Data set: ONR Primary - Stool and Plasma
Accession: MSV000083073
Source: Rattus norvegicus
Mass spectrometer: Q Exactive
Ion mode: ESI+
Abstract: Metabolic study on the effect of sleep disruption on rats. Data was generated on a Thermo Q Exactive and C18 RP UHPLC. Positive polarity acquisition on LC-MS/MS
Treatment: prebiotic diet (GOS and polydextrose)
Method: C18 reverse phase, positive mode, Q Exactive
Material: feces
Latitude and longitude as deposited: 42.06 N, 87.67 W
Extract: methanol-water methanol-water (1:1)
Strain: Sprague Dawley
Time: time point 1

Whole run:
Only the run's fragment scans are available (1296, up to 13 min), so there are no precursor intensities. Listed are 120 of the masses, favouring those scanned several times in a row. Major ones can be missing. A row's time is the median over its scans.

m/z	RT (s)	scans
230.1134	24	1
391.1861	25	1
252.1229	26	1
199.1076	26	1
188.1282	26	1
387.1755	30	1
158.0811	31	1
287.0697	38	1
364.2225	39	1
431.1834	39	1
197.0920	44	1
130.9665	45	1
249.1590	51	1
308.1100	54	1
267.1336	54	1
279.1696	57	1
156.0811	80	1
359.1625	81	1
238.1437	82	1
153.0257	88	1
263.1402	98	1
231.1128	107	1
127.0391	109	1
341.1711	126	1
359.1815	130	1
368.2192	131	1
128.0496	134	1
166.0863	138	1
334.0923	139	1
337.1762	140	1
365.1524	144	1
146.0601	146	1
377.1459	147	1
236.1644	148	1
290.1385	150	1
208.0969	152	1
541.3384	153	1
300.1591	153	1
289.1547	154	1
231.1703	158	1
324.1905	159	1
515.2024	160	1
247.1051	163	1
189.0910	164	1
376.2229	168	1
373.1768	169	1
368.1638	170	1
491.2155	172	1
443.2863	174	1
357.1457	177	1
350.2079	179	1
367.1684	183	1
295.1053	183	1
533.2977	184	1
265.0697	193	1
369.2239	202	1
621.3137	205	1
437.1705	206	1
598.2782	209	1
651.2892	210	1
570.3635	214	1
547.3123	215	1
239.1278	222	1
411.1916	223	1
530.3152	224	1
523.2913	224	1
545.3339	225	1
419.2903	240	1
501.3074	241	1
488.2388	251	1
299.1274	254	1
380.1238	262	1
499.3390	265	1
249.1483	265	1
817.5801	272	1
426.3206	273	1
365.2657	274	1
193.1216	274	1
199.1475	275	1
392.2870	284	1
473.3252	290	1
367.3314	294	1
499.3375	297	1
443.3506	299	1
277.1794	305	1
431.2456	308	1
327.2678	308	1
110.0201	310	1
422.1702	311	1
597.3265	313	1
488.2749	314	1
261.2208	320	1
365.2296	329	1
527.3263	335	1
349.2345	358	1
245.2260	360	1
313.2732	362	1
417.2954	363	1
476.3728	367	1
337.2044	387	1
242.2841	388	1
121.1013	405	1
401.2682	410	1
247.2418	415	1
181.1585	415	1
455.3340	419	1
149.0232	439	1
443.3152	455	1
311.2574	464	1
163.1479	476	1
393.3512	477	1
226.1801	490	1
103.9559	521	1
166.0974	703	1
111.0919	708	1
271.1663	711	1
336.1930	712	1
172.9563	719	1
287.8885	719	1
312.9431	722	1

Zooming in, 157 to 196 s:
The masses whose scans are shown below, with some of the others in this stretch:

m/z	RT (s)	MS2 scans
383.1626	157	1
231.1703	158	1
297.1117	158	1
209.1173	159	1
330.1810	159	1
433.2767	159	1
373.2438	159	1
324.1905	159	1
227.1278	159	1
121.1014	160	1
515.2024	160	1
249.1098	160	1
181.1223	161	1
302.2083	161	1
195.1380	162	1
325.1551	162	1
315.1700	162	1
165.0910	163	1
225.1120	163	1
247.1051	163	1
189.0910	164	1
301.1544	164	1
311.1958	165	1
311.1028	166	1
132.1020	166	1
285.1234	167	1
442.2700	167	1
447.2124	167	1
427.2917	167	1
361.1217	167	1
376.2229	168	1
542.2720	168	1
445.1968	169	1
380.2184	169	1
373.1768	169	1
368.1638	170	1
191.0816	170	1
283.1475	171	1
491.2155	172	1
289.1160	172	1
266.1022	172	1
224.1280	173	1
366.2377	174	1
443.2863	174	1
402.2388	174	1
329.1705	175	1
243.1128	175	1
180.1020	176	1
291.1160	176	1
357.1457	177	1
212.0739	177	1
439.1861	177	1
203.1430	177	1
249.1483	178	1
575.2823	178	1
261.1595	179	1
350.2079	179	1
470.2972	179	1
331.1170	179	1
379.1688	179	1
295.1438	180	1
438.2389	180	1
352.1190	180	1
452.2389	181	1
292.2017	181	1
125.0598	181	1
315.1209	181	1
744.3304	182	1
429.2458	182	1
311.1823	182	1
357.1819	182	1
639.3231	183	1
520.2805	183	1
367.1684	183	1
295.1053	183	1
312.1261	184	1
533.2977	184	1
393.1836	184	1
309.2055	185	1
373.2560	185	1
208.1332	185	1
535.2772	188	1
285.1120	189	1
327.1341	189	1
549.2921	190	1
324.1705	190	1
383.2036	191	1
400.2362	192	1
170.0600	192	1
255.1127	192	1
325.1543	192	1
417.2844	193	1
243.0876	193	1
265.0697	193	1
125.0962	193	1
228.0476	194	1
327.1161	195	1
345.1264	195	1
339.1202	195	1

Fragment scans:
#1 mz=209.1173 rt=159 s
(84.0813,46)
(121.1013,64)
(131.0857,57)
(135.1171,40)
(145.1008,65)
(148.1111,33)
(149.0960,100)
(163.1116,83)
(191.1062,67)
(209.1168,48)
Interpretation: Precursor loses H2O to 191.1062, CH2O2 to 163.1116, C2H4O2 to 149.0960, CH2O2 + H2O to 145.1008. Low-mass fragments fit 149.0960 C10H13O+, 135.1171 C10H15+, 131.0857 C10H11+, 121.1013 C9H13+, 84.0813 C5H10N+. Possible markers: 84.0813 (lysine or pipecolate immonium). No confident formula. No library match.

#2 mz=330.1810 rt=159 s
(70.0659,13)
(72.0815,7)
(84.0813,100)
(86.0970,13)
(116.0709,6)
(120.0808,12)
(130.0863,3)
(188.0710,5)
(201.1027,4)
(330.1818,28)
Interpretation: Ranked ion formulas (unconfirmed): C18H24N3O3+ 0.76. If right, neutral C18H23N3O3, [M+H]+. Under C18H24N3O3+: assigned product ions: 201.1027 C12H13N2O+, 188.0710 C11H10NO2+, 120.0808 C8H10N+, 116.0709 C5H10NO2+, 86.0970 C5H12N+, 84.0813 C5H10N+, 72.0815 C4H10N+, 70.0659 C4H8N+. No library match. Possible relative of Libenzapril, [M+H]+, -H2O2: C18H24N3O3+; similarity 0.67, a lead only.

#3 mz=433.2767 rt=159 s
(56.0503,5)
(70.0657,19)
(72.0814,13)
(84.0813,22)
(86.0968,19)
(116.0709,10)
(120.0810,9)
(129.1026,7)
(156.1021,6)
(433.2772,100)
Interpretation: Low-mass fragments fit 156.1021 C8H14NO2+, 129.1026 C6H13N2O+, 120.0810 C8H10N+, 116.0709 C5H10NO2+, 86.0968 C5H12N+, 84.0813 C5H10N+, 72.0814 C4H10N+, 70.0657 C4H8N+. Possible markers: 120.0810 (phenylalanine immonium), 86.0968 (leucine or isoleucine immonium), 84.0813 (lysine or pipecolate immonium). Ranked ion formulas (unconfirmed): C18H37N6O6+ 0.15. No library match.

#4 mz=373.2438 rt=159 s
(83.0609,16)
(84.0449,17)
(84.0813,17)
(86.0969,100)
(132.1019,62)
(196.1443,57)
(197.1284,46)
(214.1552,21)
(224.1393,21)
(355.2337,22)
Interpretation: Likely formula C17H32N4O5 ([M+H]+, ion C17H33N4O5+). Estimated probability 0.99.
Assigned peaks:
  83.0609: C4H7N2+
  84.0449: C4H6NO+
  84.0813: C5H10N+
  86.0969: C5H12N+
  132.1019: C6H14NO2+
  196.1443: C10H18N3O+
  197.1284: C10H17N2O2+
  214.1552: C10H20N3O2+
  224.1393: C11H18N3O2+
  355.2337: C17H31N4O4+
Candidates for C17H32N4O5 [M+H]+, with the chance of each:
  8% Gln-Ile-Leu, CCC(C)C(NC(=O)C(N)CCC(N)=O)C(=O)NC(CC(C)C)C(=O)O
  5% Gln-Leu-Ile, CCC(C)C(NC(=O)C(CC(C)C)NC(=O)C(N)CCC(N)=O)C(=O)O
  5% Gln-Leu-Leu, CC(C)CC(NC(=O)C(CC(C)C)NC(=O)C(N)CCC(N)=O)C(=O)O
  82% none of these

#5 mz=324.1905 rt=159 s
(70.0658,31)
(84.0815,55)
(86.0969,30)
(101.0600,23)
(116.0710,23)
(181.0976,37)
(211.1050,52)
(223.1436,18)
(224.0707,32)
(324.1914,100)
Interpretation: Likely formula C14H27N3O4 ([M+Na]+, ion C14H27N3NaO4+). This scan alone may not settle the call. Estimated probability 0.74.
Assigned peaks:
  70.0658: C4H8N+
  84.0815: C5H10N+
  86.0969: C5H12N+
  101.0600: C5H9O2+
  116.0710: C5H10NO2+
  181.0976: C9H13N2O2+
  211.1050: C8H16N2NaO3+
  223.1436: C12H19N2O2+
  324.1914: C14H27N3NaO4+ (precursor)

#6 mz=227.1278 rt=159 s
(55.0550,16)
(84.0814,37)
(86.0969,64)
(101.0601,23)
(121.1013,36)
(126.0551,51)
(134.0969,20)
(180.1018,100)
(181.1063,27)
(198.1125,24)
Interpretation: Low-mass fragments fit 134.0969 C9H12N+, 121.1013 C9H13+, 101.0601 C5H9O2+, 86.0969 C5H12N+, 84.0814 C5H10N+. Possible markers: 86.0969 (leucine or isoleucine immonium), 84.0814 (lysine or pipecolate immonium). No confident formula. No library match.

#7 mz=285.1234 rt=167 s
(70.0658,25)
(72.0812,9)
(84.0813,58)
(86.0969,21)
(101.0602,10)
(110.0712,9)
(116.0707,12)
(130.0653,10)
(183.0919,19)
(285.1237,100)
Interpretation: Tentative composition C16H17N2O3+. Estimated probability 0.83.
Assigned peaks:
  70.0658: C4H8N+
  72.0812: C4H10N+
  84.0813: C5H10N+
  101.0602: C5H9O2+
  116.0707: C5H10NO2+
  130.0653: C9H8N+
  183.0919: C12H11N2+
  285.1237: C16H17N2O3+ (precursor)

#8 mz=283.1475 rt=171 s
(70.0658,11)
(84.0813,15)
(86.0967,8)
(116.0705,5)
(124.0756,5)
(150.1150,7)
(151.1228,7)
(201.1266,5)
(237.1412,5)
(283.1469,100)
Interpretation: Ranked ion formulas (unconfirmed): C14H23N2O2S+ 0.76. If right, neutral C14H22N2O2S, [M+H]+. Under C14H23N2O2S+: assigned product ions: 151.1228 C9H15N2+, 124.0756 C7H10NO+, 116.0705 C5H10NO2+, 86.0967 C5H12N+, 84.0813 C5H10N+, 70.0658 C4H8N+. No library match.

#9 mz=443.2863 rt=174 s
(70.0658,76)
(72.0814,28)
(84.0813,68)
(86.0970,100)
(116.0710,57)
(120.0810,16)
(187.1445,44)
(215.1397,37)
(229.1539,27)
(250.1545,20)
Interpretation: Likely formula C21H38N4O6 ([M+H]+, ion C21H39N4O6+). Estimated probability 0.94.
Assigned peaks:
  70.0658: C4H8N+
  72.0814: C4H10N+
  84.0813: C5H10N+
  86.0970: C5H12N+
  116.0710: C5H10NO2+
  120.0810: C8H10N+
  187.1445: C9H19N2O2+
  215.1397: C10H19N2O3+
  250.1545: C13H20N3O2+
Candidates for C21H38N4O6 [M+H]+, with the chance of each:
  7% CCC(C)C(NC(=O)C(N)C(C)O)C(=O)NC(C(=O)N1CCCC1C(=O)O)C(C)CC (in silico)
  4% CCC(C)C(NC(=O)C(N)C(C)O)C(=O)NC(CC(C)C)C(=O)N1CCCC1C(=O)O (in silico)
  89% none of these

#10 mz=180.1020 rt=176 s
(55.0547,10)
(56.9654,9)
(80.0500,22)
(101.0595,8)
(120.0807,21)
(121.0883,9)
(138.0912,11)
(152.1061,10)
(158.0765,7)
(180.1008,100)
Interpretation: Tentative composition C10H14NO2+. Estimated probability 0.78.
Assigned peaks:
  55.0547: C4H7+
  80.0500: C5H6N+
  101.0595: C5H9O2+
  120.0807: C8H10N+
  121.0883: C8H11N+•
  138.0912: C8H12NO+
  180.1008: C10H14NO2+ (precursor)

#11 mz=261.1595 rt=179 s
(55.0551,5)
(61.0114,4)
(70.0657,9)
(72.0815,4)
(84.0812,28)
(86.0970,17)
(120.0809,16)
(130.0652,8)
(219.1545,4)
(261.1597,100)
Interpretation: The ion is C15H21N2O2+. Estimated probability 0.99.
Assigned peaks:
  55.0551: C4H7+
  70.0657: C4H8N+
  72.0815: C4H10N+
  84.0812: C5H10N+
  86.0970: C5H12N+
  120.0809: C8H10N+
  130.0652: C9H8N+
  261.1597: C15H21N2O2+ (precursor)

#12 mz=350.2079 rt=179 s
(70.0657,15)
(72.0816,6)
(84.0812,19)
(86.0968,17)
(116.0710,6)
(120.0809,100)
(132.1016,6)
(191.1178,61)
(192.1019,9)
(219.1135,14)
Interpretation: Likely formula C18H27N3O4 ([M+H]+, ion C18H28N3O4+). Estimated probability 0.94.
Assigned peaks:
  70.0657: C4H8N+
  72.0816: C4H10N+
  84.0812: C5H10N+
  86.0968: C5H12N+
  116.0710: C5H10NO2+
  120.0809: C8H10N+
  132.1016: C6H14NO2+
  191.1178: C11H15N2O+
  192.1019: C11H14NO2+
  219.1135: C12H15N2O2+
Candidates for C18H27N3O4 [M+H]+, with the chance of each:
  16% Ala-Phe-Leu, CC(C)CC(NC(=O)C(Cc1ccccc1)NC(=O)C(C)N)C(=O)O
  12% Ala-Phe-Ile, CCC(C)C(NC(=O)C(Cc1ccccc1)NC(=O)C(C)N)C(=O)O
  72% none of these

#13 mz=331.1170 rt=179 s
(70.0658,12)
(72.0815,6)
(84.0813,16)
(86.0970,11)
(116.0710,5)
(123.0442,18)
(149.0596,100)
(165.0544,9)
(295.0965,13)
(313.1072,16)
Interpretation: Precursor loses H2O to 313.1072, 2 H2O to 295.0965. Low-mass fragments fit 123.0442 C7H7O2+, 86.0970 C5H12N+, 84.0813 C5H10N+, 72.0815 C4H10N+, 70.0658 C4H8N+. Possible markers: 84.0813 (lysine or pipecolate immonium). No confident formula. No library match.

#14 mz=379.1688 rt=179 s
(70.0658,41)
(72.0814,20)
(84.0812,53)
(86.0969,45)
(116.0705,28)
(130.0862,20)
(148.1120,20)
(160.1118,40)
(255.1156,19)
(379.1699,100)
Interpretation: Low-mass fragments fit 160.1118 C11H14N+, 148.1120 C10H14N+, 130.0862 C6H12NO2+, 116.0705 C5H10NO2+, 86.0969 C5H12N+, 84.0812 C5H10N+, 72.0814 C4H10N+, 70.0658 C4H8N+. Possible markers: 86.0969 (leucine or isoleucine immonium), 84.0812 (lysine or pipecolate immonium), 70.0658 (proline immonium). Ranked ion formulas (unconfirmed): C19H27N2O4S+ 0.12. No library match.

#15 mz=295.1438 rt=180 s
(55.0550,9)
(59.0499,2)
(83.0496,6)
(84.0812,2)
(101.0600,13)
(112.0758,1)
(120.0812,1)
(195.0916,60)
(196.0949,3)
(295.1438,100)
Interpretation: Tentatively 5-(2-phenylbenzimidazol-1-yl)pentanoic acid, O=C(O)CCCCn1c(-c2ccccc2)nc2ccccc21 (C18H18N2O2, [M+H]+). Estimated probability 0.62.
Assigned peaks:
  55.0550: C4H7+
  83.0496: C5H7O+
  101.0600: C5H9O2+
  195.0916: C13H11N2+
  295.1438: C18H19N2O2+ (precursor)
Candidates for C18H18N2O2 [M+H]+, with the chance of each:
  62% 5-(2-phenylbenzimidazol-1-yl)pentanoic acid, O=C(O)CCCCn1c(-c2ccccc2)nc2ccccc21
  3% 5-(acridin-9-ylamino)pentanoic acid, O=C(O)CCCCNc1c2ccccc2nc2ccccc12
  35% none of these

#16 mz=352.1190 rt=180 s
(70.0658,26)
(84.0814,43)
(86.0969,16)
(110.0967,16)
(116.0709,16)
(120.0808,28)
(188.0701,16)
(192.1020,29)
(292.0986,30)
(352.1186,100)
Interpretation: Precursor loses C2H4O2 to 292.0986. Low-mass fragments fit 120.0808 C8H10N+, 116.0709 C5H10NO2+, 110.0967 C7H12N+, 86.0969 C5H12N+, 84.0814 C5H10N+, 70.0658 C4H8N+. Possible markers: 120.0808 (phenylalanine immonium), 86.0969 (leucine or isoleucine immonium), 84.0814 (lysine or pipecolate immonium). No confident formula. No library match.

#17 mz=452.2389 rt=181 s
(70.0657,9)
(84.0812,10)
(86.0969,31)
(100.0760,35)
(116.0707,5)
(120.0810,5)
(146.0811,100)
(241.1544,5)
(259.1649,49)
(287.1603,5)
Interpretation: Likely formula C22H33N3O7 ([M+H]+, ion C22H34N3O7+). Estimated probability 0.89.
Assigned peaks:
  70.0657: C4H8N+
  84.0812: C5H10N+
  86.0969: C5H12N+
  100.0760: C5H10NO+
  116.0707: C5H10NO2+
  120.0810: C8H10N+
  146.0811: C6H12NO3+
  241.1544: C12H21N2O3+
  259.1649: C12H23N2O4+
  287.1603: C13H23N2O5+

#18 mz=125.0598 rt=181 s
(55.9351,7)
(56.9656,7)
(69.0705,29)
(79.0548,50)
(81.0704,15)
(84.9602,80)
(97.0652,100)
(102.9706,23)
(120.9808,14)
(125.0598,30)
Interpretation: The ion is C7H9O2+. Estimated probability 0.94.
Assigned peaks:
  69.0705: C5H9+
  79.0548: C6H7+
  81.0704: C6H9+
  97.0652: C6H9O+
  125.0598: C7H9O2+ (precursor)

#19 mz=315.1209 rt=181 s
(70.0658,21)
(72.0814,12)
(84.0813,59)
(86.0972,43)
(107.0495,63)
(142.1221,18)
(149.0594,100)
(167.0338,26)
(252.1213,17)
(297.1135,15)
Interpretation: Low-mass fragments fit 107.0495 C7H7O+, 86.0972 C5H12N+, 84.0813 C5H10N+, 72.0814 C4H10N+, 70.0658 C4H8N+. Possible markers: 86.0972 (leucine or isoleucine immonium), 84.0813 (lysine or pipecolate immonium), 70.0658 (proline immonium). No confident formula. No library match.

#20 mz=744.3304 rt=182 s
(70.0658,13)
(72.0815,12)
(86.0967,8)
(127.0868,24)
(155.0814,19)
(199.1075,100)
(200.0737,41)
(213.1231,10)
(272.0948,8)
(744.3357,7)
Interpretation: Low-mass fragments fit 127.0868 C6H11N2O+, 86.0967 C5H12N+, 72.0815 C4H10N+, 70.0658 C4H8N+. No confident formula. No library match.

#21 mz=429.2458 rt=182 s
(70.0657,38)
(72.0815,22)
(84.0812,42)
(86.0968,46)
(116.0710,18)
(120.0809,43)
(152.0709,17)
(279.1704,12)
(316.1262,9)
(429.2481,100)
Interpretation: Low-mass fragments fit 152.0709 C8H10NO2+, 120.0809 C8H10N+, 116.0710 C5H10NO2+, 86.0968 C5H12N+, 84.0812 C5H10N+, 72.0815 C4H10N+, 70.0657 C4H8N+. Possible markers: 120.0809 (phenylalanine immonium), 86.0968 (leucine or isoleucine immonium), 84.0812 (lysine or pipecolate immonium). No confident formula. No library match.

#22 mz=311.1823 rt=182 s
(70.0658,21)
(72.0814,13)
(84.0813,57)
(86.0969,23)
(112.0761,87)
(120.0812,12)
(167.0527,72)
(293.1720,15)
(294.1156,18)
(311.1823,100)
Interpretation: Precursor loses H2O to 293.1720. Low-mass fragments fit 86.0969 C5H12N+, 84.0813 C5H10N+, 72.0814 C4H10N+, 70.0658 C4H8N+. Possible markers: 86.0969 (leucine or isoleucine immonium), 84.0813 (lysine or pipecolate immonium), 70.0658 (proline immonium). No confident formula. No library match.

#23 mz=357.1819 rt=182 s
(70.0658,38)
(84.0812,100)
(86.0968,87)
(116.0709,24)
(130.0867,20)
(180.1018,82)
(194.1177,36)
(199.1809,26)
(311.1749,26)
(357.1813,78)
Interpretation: Low-mass fragments fit 130.0867 C6H12NO2+, 116.0709 C5H10NO2+, 86.0968 C5H12N+, 84.0812 C5H10N+, 70.0658 C4H8N+. Possible markers: 86.0968 (leucine or isoleucine immonium), 84.0812 (lysine or pipecolate immonium), 70.0658 (proline immonium). Ranked ion formulas (unconfirmed): C20H25N2O4+ 0.37. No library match.

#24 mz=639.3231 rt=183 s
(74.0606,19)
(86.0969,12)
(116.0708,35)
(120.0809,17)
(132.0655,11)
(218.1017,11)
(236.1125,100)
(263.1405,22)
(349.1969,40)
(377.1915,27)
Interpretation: Likely formula C30H46N4O11 ([M+H]+, ion C30H47N4O11+). Estimated probability 0.89.
Assigned peaks:
  74.0606: C3H8NO+
  86.0969: C5H12N+
  116.0708: C5H10NO2+
  120.0809: C8H10N+
  132.0655: C5H10NO3+
  236.1125: C9H18NO6+
  263.1405: C14H19N2O3+
  377.1915: C16H29N2O8+
Candidates for C30H46N4O11 [M+H]+, with the chance of each:
  12% CCC(C)C(NC(=O)C(NCC(=O)C(O)C(O)C(O)CO)C(C)O)C(=O)NC(Cc1ccccc1)C(=O)N1CCCC1C(=O)O (in silico)
  8% CC(C)CC(NC(=O)C(NCC(=O)C(O)C(O)C(O)CO)C(C)O)C(=O)NC(Cc1ccccc1)C(=O)N1CCCC1C(=O)O (in silico)
  80% none of these

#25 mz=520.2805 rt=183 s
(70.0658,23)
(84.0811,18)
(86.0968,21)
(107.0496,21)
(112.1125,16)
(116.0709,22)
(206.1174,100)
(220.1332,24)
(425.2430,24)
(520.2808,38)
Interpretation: Likely formula C22H41N5O7S ([M+H]+, ion C22H42N5O7S+). Estimated probability 0.88. Likely class: Polypeptides. This scan alone may not settle the call.
Assigned peaks:
  70.0658: C4H8N+
  84.0811: C5H10N+
  86.0968: C5H12N+
  107.0496: C7H7O+
  112.1125: C7H14N+
  116.0709: C5H10NO2+
  206.1174: C12H16NO2+
  220.1332: C13H18NO2+
  425.2430: C17H37N4O6S+
  520.2808: C22H42N5O7S+ (precursor)

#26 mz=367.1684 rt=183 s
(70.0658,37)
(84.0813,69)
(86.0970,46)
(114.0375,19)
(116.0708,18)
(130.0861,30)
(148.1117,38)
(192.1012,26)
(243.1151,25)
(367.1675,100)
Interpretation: Low-mass fragments fit 148.1117 C10H14N+, 116.0708 C5H10NO2+, 86.0970 C5H12N+, 84.0813 C5H10N+, 70.0658 C4H8N+. Possible markers: 86.0970 (leucine or isoleucine immonium), 84.0813 (lysine or pipecolate immonium), 70.0658 (proline immonium). Ranked ion formulas (unconfirmed): C18H27N2O4S+ 0.27. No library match.

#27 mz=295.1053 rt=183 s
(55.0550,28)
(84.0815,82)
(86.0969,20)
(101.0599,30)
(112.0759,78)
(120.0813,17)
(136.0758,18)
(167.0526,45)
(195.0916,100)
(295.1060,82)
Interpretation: Likely formula C15H16N2O3 ([M+Na]+, ion C15H16N2NaO3+). Another ion of the same compound would help confirm this. Estimated probability 0.78.
Assigned peaks:
  55.0550: C4H7+
  84.0815: C5H10N+
  86.0969: C5H12N+
  101.0599: C5H9O2+
  112.0759: C6H10NO+
  120.0813: C8H10N+
  136.0758: C8H10NO+
  195.0916: C13H11N2+
  295.1060: C15H16N2NaO3+ (precursor)

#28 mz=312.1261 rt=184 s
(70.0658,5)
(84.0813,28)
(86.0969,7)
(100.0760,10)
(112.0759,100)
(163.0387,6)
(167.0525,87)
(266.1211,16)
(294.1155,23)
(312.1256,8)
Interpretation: The ion is C15H22NO4S+. Estimated probability 0.96.
Assigned peaks:
  70.0658: C4H8N+
  84.0813: C5H10N+
  86.0969: C5H12N+
  100.0760: C5H10NO+
  112.0759: C6H10NO+
  163.0387: C9H7O3+
  167.0525: C9H11OS+
  266.1211: C14H20NO2S+
  294.1155: C15H20NO3S+
  312.1256: C15H22NO4S+ (precursor)

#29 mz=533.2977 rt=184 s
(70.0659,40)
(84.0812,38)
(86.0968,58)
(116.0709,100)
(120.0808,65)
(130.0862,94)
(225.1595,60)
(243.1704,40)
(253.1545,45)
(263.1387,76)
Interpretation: Likely formula C27H40N4O7 ([M+H]+, ion C27H41N4O7+). Estimated probability 0.94.
Assigned peaks:
  70.0659: C4H8N+
  84.0812: C5H10N+
  86.0968: C5H12N+
  116.0709: C5H10NO2+
  120.0808: C8H10N+
  130.0862: C6H12NO2+
  225.1595: C12H21N2O2+
  243.1704: C12H23N2O3+
  253.1545: C13H21N2O3+
  263.1387: C14H19N2O3+

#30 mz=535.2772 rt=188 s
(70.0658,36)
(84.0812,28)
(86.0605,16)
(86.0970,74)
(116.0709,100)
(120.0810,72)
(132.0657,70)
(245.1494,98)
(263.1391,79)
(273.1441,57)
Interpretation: Likely formula C26H38N4O8 ([M+H]+, ion C26H39N4O8+). Estimated probability 0.94.
Assigned peaks:
  70.0658: C4H8N+
  84.0812: C5H10N+
  86.0605: C4H8NO+
  86.0970: C5H12N+
  116.0709: C5H10NO2+
  120.0810: C8H10N+
  132.0657: C5H10NO3+
  245.1494: C11H21N2O4+
  263.1391: C14H19N2O3+
  273.1441: C12H21N2O5+

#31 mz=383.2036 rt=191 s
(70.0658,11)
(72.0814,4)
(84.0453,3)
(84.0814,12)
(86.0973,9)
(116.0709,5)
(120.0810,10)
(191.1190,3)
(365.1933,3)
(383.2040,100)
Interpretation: Precursor loses H2O to 365.1933. Low-mass fragments fit 120.0810 C8H10N+, 116.0709 C5H10NO2+, 84.0814 C5H10N+, 72.0814 C4H10N+, 70.0658 C4H8N+. Possible markers: 120.0810 (phenylalanine immonium), 84.0814 (lysine or pipecolate immonium), 70.0658 (proline immonium). No confident formula. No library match.

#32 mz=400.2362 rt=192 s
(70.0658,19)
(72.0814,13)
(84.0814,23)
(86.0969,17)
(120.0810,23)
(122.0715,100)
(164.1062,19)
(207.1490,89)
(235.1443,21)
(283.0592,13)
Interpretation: Low-mass fragments fit 122.0715 C6H8N3+, 120.0810 C8H10N+, 86.0969 C5H12N+, 84.0814 C5H10N+, 72.0814 C4H10N+, 70.0658 C4H8N+. Possible markers: 120.0810 (phenylalanine immonium), 86.0969 (leucine or isoleucine immonium), 84.0814 (lysine or pipecolate immonium). No confident formula. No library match.

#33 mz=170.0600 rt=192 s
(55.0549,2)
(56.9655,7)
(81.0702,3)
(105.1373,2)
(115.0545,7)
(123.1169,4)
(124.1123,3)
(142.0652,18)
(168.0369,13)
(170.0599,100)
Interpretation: Tentative composition C11H8NO+.

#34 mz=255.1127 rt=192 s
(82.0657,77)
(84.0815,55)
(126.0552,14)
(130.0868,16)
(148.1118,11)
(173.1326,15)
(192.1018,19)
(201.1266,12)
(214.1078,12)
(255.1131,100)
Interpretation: Tentative composition C15H15N2O2+. This scan alone may not settle the call. Estimated probability 0.73.
Assigned peaks:
  82.0657: C5H8N+
  84.0815: C5H10N+
  126.0552: C6H8NO2+
  255.1131: C15H15N2O2+ (precursor)

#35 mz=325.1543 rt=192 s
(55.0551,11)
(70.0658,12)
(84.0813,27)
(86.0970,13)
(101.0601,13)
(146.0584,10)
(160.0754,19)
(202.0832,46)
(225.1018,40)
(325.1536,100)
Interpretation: The ion is C19H21N2O3+. This scan alone may not settle the call. Estimated probability 0.94.
Assigned peaks:
  55.0551: C4H7+
  70.0658: C4H8N+
  84.0813: C5H10N+
  86.0970: C5H12N+
  101.0601: C5H9O2+
  160.0754: C10H10NO+
  225.1018: C14H13N2O+
  325.1536: C19H21N2O3+ (precursor)

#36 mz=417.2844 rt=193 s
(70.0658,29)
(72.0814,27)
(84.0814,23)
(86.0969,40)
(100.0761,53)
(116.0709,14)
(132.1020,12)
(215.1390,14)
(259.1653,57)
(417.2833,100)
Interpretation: Low-mass fragments fit 132.1020 C6H14NO2+, 116.0709 C5H10NO2+, 100.0761 C5H10NO+, 86.0969 C5H12N+, 84.0814 C5H10N+, 72.0814 C4H10N+, 70.0658 C4H8N+. Possible markers: 86.0969 (leucine or isoleucine immonium), 84.0814 (lysine or pipecolate immonium), 70.0658 (proline immonium). No confident formula. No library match.

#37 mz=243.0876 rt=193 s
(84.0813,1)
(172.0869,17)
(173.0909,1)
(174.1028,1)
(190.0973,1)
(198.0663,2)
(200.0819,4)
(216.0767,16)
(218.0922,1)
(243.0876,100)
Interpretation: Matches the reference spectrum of lumichrome. Formula C12H10N4O2, ion [M+H]+, structure Cc1cc2nc3[nH]c(=O)[nH]c(=O)c3nc2cc1C.
Assigned peaks:
  172.0869: C10H10N3+
  198.0663: C11H8N3O+
  200.0819: C11H10N3O+
  216.0767: C11H10N3O2+
  243.0876: C12H11N4O2+ (precursor)

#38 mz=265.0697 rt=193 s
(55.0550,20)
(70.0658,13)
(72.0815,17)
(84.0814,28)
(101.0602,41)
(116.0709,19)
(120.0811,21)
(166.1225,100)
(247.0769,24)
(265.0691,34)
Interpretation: Elutes with scan 37, and the two masses fit one molecule, C12H10N4O2, as [M+H]+ there and [M+Na]+ here. The ion is then C12H10N4NaO2+.

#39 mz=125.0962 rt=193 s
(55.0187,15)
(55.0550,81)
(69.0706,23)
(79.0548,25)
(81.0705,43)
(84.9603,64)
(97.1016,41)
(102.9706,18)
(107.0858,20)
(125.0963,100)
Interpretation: Likely formula C8H12O ([M+H]+, ion C8H13O+). Estimated probability 0.79.
Assigned peaks:
  55.0187: C3H3O+
  55.0550: C4H7+
  69.0706: C5H9+
  79.0548: C6H7+
  81.0705: C6H9+
  97.1016: C7H13+
  107.0858: C8H11+
  125.0963: C8H13O+ (precursor)

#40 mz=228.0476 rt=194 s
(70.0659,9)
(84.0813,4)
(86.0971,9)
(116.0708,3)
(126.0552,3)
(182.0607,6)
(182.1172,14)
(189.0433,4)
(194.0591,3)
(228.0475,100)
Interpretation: Low-mass fragments fit 126.0552 C6H8NO2+, 116.0708 C5H10NO2+, 70.0659 C4H8N+. Possible markers: 70.0659 (proline immonium). No confident formula. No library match.

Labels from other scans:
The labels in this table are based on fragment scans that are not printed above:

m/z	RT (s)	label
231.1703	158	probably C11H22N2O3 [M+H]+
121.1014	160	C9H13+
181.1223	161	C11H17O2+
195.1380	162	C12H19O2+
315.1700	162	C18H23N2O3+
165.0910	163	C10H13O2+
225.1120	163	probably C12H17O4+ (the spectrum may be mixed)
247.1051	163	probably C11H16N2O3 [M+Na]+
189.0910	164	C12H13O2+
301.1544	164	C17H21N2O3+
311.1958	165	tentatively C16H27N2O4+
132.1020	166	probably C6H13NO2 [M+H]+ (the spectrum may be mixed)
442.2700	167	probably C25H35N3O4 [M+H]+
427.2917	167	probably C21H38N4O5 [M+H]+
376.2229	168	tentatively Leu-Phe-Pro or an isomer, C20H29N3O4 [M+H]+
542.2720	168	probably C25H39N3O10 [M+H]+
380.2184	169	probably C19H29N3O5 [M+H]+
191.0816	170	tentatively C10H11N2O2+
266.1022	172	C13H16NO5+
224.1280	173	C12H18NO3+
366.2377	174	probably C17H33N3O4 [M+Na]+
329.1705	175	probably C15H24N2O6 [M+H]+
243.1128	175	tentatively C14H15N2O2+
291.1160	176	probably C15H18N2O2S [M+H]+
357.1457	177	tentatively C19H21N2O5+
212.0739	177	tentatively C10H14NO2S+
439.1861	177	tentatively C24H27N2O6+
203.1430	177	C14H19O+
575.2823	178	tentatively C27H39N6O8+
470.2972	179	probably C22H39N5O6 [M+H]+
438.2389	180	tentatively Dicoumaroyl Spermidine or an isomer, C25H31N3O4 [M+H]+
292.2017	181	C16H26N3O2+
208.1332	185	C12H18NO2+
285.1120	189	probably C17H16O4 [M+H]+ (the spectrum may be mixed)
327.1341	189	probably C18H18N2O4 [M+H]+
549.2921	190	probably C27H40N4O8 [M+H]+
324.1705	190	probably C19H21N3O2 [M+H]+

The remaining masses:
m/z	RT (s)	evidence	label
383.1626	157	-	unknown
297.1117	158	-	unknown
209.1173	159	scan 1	unknown
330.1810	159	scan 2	unknown
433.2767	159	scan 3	unknown
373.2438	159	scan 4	probably C17H32N4O5 [M+H]+
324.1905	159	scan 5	probably C14H27N3O4 [M+Na]+
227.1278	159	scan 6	unknown
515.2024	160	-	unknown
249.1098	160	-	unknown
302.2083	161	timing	probably [M+H]+ of the molecule that gives 324.1905 (C14H27N3O4)
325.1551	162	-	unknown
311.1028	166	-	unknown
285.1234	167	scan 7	tentatively C16H17N2O3+
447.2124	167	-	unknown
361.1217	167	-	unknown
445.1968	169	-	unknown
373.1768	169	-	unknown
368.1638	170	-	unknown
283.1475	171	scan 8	unknown
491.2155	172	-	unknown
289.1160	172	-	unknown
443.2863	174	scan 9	probably C21H38N4O6 [M+H]+
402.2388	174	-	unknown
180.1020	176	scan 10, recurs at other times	tentatively C10H14NO2+ (perhaps background, or a peak's tail)
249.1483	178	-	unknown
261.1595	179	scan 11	C15H21N2O2+
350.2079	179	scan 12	probably C18H27N3O4 [M+H]+
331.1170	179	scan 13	unknown
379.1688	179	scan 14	unknown
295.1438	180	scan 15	tentatively 5-(2-phenylbenzimidazol-1-yl)pentanoic acid, C18H18N2O2 [M+H]+
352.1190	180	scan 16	unknown
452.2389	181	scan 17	probably C22H33N3O7 [M+H]+
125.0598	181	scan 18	C7H9O2+
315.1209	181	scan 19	unknown
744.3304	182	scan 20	unknown
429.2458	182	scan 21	unknown
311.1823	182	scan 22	unknown
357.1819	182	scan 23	unknown
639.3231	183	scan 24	probably C30H46N4O11 [M+H]+
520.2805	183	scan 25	probably C22H41N5O7S [M+H]+
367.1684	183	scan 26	unknown
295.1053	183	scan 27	probably C15H16N2O3 [M+Na]+
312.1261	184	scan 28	C15H22NO4S+
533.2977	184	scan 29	probably C27H40N4O7 [M+H]+
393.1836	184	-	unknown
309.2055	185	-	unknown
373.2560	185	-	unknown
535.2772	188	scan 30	probably C26H38N4O8 [M+H]+
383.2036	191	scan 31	unknown
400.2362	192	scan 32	unknown
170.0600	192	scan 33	tentatively C11H8NO+
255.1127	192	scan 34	tentatively C15H15N2O2+
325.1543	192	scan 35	probably C19H21N2O3+
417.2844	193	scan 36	unknown
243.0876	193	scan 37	putatively lumichrome, C12H10N4O2 [M+H]+
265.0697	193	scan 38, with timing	probably [M+Na]+ of the molecule that gives 243.0876 (putatively lumichrome)
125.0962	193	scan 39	probably C8H12O [M+H]+
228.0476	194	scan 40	unknown
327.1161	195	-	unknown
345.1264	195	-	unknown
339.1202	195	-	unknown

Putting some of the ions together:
- At 159 s, 2 masses probably come from one molecule, C14H27N3O4: 324.1905 [M+Na]+ and 302.2083 [M+H]+.
- At 193 s, 2 masses probably come from one molecule, putatively lumichrome (C12H10N4O2): 243.0876 [M+H]+ and 265.0697 [M+Na]+.